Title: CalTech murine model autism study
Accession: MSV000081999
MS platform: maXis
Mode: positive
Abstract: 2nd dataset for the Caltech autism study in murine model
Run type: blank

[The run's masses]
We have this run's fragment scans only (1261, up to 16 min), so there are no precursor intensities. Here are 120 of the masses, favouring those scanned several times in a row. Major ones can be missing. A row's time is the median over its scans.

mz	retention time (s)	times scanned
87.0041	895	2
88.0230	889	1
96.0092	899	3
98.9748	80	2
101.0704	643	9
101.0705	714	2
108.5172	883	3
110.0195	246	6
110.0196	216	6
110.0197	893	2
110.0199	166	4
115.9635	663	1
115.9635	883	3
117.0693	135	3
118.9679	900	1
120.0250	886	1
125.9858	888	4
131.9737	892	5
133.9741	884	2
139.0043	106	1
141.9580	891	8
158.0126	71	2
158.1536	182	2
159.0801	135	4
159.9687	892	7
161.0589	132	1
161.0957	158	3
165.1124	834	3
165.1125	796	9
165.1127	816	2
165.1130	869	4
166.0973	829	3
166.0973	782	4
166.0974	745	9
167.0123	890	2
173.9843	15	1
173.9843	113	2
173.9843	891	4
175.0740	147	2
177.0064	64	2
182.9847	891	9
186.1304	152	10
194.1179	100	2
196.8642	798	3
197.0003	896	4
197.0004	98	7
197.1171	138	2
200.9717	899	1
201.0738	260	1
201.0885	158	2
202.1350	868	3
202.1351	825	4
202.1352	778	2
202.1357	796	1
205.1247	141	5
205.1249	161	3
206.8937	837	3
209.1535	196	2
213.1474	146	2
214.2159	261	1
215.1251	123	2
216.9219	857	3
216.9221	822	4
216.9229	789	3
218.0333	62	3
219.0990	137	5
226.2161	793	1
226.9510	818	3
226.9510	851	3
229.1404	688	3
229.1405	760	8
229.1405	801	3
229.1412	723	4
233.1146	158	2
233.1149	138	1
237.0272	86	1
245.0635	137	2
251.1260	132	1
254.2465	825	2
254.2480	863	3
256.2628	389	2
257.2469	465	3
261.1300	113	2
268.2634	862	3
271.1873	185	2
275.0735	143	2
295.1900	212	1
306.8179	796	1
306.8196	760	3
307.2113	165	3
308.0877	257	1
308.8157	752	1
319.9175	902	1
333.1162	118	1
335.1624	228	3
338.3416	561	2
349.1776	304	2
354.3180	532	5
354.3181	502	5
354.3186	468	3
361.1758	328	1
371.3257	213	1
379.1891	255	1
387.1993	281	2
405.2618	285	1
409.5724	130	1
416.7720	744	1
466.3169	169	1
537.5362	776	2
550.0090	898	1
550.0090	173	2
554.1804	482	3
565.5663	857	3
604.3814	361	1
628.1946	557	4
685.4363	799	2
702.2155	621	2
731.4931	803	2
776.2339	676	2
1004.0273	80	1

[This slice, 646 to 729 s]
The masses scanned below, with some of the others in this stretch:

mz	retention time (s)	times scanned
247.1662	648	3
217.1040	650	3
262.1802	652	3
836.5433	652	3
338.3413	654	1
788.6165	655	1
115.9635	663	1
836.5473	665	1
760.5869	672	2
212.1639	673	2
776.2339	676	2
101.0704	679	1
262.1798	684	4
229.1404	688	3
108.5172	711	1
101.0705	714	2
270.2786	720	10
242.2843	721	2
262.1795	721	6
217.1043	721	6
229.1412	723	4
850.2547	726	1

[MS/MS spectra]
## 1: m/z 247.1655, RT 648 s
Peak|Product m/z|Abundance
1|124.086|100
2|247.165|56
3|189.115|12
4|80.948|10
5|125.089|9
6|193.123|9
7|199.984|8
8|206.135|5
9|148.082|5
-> Ion formula probably C12H19N6+. This scan alone may not settle the call.
Peak formulas, by exact mass: 124.086: C6H10N3+; 247.165: C12H19N6+ precursor

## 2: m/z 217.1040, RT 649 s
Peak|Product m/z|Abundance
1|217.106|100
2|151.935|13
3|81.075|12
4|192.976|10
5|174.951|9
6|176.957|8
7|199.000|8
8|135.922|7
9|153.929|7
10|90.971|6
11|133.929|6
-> Likely inorganic or metal-containing ion. This scan alone may not settle the call.

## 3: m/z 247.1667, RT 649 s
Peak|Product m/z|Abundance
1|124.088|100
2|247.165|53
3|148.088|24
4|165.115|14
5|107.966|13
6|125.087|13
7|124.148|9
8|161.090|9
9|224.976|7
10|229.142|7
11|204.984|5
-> Ion formula probably C12H19N6+. This scan alone may not settle the call.
Peak formulas, by exact mass: 124.088: C6H10N3+; 148.088: C8H10N3+; 247.165: C12H19N6+ precursor

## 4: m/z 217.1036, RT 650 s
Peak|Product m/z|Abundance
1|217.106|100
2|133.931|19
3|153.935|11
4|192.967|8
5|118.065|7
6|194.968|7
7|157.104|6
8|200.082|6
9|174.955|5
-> Likely inorganic or metal-containing ion. This scan alone may not settle the call.

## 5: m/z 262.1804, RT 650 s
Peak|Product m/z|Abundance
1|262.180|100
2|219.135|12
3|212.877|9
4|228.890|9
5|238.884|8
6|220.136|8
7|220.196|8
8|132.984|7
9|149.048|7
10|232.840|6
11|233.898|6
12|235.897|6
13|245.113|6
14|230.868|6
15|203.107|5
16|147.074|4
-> Ion formula probably C16H24NO2+.

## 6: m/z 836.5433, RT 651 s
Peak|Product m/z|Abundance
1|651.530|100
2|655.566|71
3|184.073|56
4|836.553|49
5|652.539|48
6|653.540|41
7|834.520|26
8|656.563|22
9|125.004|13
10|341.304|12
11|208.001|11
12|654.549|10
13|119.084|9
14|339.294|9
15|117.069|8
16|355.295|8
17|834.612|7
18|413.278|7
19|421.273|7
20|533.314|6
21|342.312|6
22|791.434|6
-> PS 40:6, C46H78NO10P, [M+H]+; phosphatidylserine by its class-specific fragments.
Peak formulas, by exact mass: 117.069: C9H9+; 341.304: C21H41O3+; 413.278: C23H42O4P+; 655.566: C43H75O4+; 656.563: C42H74NO4+

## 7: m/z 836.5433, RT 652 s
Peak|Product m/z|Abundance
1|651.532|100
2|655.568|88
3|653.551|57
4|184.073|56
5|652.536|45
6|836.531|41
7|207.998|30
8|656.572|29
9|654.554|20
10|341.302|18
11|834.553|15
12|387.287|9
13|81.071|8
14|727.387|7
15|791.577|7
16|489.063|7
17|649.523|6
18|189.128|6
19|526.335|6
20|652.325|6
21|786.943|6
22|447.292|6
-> Lipid: PS 40:6 (C46H78NO10P, [M+H]+).
Peak formulas, by exact mass: 189.128: C13H17O+; 341.302: C21H41O3+; 387.287: C25H39O3+; 652.325: C33H51NO10P+; 653.551: C43H73O4+; 655.568: C43H75O4+

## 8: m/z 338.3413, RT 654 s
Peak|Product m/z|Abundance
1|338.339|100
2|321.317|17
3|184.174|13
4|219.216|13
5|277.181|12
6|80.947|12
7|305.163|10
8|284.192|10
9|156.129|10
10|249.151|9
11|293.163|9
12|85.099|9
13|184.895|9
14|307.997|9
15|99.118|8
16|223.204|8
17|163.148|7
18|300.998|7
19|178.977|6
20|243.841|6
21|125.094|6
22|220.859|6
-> Ion formula probably C22H44NO+.

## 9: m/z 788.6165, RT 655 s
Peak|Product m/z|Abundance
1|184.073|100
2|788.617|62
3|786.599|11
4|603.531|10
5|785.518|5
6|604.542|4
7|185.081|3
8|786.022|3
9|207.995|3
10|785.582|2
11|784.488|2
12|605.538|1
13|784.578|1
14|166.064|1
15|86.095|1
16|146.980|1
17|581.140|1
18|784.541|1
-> Fragments are those of a phosphatidylcholine. Mass fits PC 36:1, C44H86NO8P, as [M+H]+.
Peak formulas, by exact mass: 184.073: C5H15NO4P+; 603.531: C39H71O4+; 788.617: C44H87NO8P+ precursor

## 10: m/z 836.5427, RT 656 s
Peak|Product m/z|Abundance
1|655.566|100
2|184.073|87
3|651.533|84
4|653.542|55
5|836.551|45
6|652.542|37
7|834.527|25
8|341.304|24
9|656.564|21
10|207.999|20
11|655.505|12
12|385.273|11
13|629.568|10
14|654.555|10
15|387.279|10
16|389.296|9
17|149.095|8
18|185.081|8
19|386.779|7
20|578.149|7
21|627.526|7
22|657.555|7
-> PS 40:6, C46H78NO10P, [M+H]+; phosphatidylserine by its class-specific fragments.
Peak formulas, by exact mass: 149.095: C10H13O+; 185.081: C9H13O4+; 207.999: C5H7NO6P+; 341.304: C21H41O3+; 652.542: C39H75NO4P+; 655.566: C43H75O4+; 836.551: C46H79NO10P+ precursor

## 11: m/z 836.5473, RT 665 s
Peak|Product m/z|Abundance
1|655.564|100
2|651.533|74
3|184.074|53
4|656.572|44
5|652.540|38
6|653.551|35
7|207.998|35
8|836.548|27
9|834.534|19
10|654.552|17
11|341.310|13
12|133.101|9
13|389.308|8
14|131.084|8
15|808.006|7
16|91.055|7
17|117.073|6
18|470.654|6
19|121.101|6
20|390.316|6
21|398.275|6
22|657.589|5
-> [M+H]+ of PS 40:6, C46H78NO10P (rule-based lipid annotation).
Peak formulas, by exact mass: 91.055: C7H7+; 121.101: C9H13+; 131.084: C10H11+; 133.101: C10H13+; 207.998: C5H7NO6P+; 390.316: C28H40N+; 653.551: C43H73O4+; 655.564: C43H75O4+; 836.548: C46H79NO10P+ precursor

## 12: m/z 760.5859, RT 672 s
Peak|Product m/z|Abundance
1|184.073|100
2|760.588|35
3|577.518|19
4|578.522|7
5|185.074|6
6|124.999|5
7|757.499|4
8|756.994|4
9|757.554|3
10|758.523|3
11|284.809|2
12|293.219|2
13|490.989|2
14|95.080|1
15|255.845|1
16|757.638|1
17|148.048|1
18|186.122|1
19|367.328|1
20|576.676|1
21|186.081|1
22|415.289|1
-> Fragments are those of a phosphatidylcholine. Mass fits PC 34:1, C42H82NO8P, as [M+H]+.
Peak formulas, by exact mass: 124.999: C2H6O4P+; 184.073: C5H15NO4P+; 577.518: C37H69O4+; 760.588: C42H83NO8P+ precursor

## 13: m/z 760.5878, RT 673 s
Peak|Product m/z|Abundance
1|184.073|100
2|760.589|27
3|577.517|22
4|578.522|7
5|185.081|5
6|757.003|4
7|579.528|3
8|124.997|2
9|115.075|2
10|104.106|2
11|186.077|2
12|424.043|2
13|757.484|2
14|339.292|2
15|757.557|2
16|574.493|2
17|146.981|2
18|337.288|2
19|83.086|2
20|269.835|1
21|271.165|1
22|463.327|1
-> PC 34:1, C42H82NO8P, [M+H]+; phosphatidylcholine by its class-specific fragments.
Peak formulas, by exact mass: 184.073: C5H15NO4P+; 185.081: C9H13O4+; 577.517: C37H69O4+; 760.589: C42H83NO8P+ precursor

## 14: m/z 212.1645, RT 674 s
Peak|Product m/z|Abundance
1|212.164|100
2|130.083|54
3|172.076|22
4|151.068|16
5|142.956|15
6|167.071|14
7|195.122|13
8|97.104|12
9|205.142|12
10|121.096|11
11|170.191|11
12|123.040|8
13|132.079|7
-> The ion is C12H22NO2+. This scan alone may not settle the call.

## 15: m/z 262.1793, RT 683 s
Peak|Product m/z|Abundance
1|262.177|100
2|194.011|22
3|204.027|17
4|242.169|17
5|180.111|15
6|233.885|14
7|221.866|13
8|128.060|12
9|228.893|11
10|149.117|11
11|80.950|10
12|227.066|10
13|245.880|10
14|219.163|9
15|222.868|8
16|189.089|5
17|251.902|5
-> Ion formula probably C16H24NO2+. This scan alone may not settle the call.

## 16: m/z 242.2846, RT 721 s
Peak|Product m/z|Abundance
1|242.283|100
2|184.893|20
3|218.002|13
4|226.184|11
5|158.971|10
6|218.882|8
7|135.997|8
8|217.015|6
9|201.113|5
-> Ion formula probably C16H36N+.

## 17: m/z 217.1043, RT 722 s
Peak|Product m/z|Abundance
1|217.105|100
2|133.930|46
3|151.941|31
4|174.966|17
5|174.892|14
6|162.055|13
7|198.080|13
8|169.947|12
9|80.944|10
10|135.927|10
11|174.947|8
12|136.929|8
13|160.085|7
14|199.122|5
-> Likely inorganic or metal-containing ion. This scan alone may not settle the call.

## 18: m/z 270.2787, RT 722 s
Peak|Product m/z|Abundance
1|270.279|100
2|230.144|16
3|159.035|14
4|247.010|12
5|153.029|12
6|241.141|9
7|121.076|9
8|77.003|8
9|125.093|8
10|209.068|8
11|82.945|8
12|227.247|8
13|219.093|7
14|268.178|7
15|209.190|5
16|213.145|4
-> Ion formula probably C17H36NO+. This scan alone may not settle the call.

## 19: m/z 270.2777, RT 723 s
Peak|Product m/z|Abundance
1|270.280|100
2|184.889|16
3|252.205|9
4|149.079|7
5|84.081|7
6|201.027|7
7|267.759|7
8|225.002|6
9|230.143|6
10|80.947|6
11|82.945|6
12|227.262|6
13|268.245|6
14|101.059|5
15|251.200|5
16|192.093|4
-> Ion formula probably C17H36NO+. This scan alone may not settle the call.

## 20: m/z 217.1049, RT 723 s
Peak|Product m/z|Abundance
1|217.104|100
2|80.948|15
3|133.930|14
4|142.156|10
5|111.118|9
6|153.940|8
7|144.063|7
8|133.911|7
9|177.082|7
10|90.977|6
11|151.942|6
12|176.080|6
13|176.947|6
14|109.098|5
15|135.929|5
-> Likely inorganic or metal-containing ion. This scan alone may not settle the call.

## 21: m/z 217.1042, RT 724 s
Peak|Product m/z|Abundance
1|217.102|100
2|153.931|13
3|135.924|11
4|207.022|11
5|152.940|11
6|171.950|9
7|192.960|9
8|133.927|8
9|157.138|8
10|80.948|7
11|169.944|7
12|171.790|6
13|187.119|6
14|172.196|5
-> Likely inorganic or metal-containing ion. This scan alone may not settle the call.

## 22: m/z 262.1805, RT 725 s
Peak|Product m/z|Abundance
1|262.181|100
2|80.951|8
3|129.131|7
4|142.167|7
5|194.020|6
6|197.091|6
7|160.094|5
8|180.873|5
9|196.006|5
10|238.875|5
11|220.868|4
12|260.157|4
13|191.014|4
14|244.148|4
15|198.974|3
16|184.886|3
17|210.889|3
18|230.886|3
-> The ion is C16H24NO2+. This scan alone may not settle the call.

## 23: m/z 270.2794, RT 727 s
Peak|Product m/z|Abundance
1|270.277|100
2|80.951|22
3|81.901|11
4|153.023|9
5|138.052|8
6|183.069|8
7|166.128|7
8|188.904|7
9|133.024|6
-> Ion formula probably C17H36NO+. This scan alone may not settle the call.

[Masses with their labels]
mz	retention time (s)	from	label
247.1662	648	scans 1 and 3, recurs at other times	tentatively C12H19N6+ (perhaps background, or a peak's tail)
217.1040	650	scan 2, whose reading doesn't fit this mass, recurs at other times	unknown (perhaps background, or a peak's tail)
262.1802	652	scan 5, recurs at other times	tentatively C16H24NO2+ (perhaps background, or a peak's tail)
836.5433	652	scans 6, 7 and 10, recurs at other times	PS 40:6, C46H78NO10P [M+H]+ (perhaps background, or a peak's tail)
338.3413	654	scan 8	tentatively C22H44NO+
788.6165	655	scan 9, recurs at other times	PC 36:1, C44H86NO8P [M+H]+ (perhaps background, or a peak's tail)
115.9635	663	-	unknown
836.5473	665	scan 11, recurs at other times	PS 40:6, C46H78NO10P [M+H]+ (perhaps background, or a peak's tail)
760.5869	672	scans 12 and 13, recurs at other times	PC 34:1, C42H82NO8P [M+H]+ (perhaps background, or a peak's tail)
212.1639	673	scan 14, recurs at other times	probably C12H22NO2+ (perhaps background, or a peak's tail)
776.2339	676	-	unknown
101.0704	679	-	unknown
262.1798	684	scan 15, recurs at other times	tentatively C16H24NO2+ (perhaps background, or a peak's tail)
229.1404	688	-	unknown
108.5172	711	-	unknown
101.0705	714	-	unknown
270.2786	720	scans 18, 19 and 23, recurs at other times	tentatively C17H36NO+ (perhaps background, or a peak's tail)
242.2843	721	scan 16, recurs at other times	tentatively C16H36N+ (perhaps background, or a peak's tail)
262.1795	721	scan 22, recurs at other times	probably C16H24NO2+ (perhaps background, or a peak's tail)
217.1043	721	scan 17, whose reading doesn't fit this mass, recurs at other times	unknown (perhaps background, or a peak's tail)
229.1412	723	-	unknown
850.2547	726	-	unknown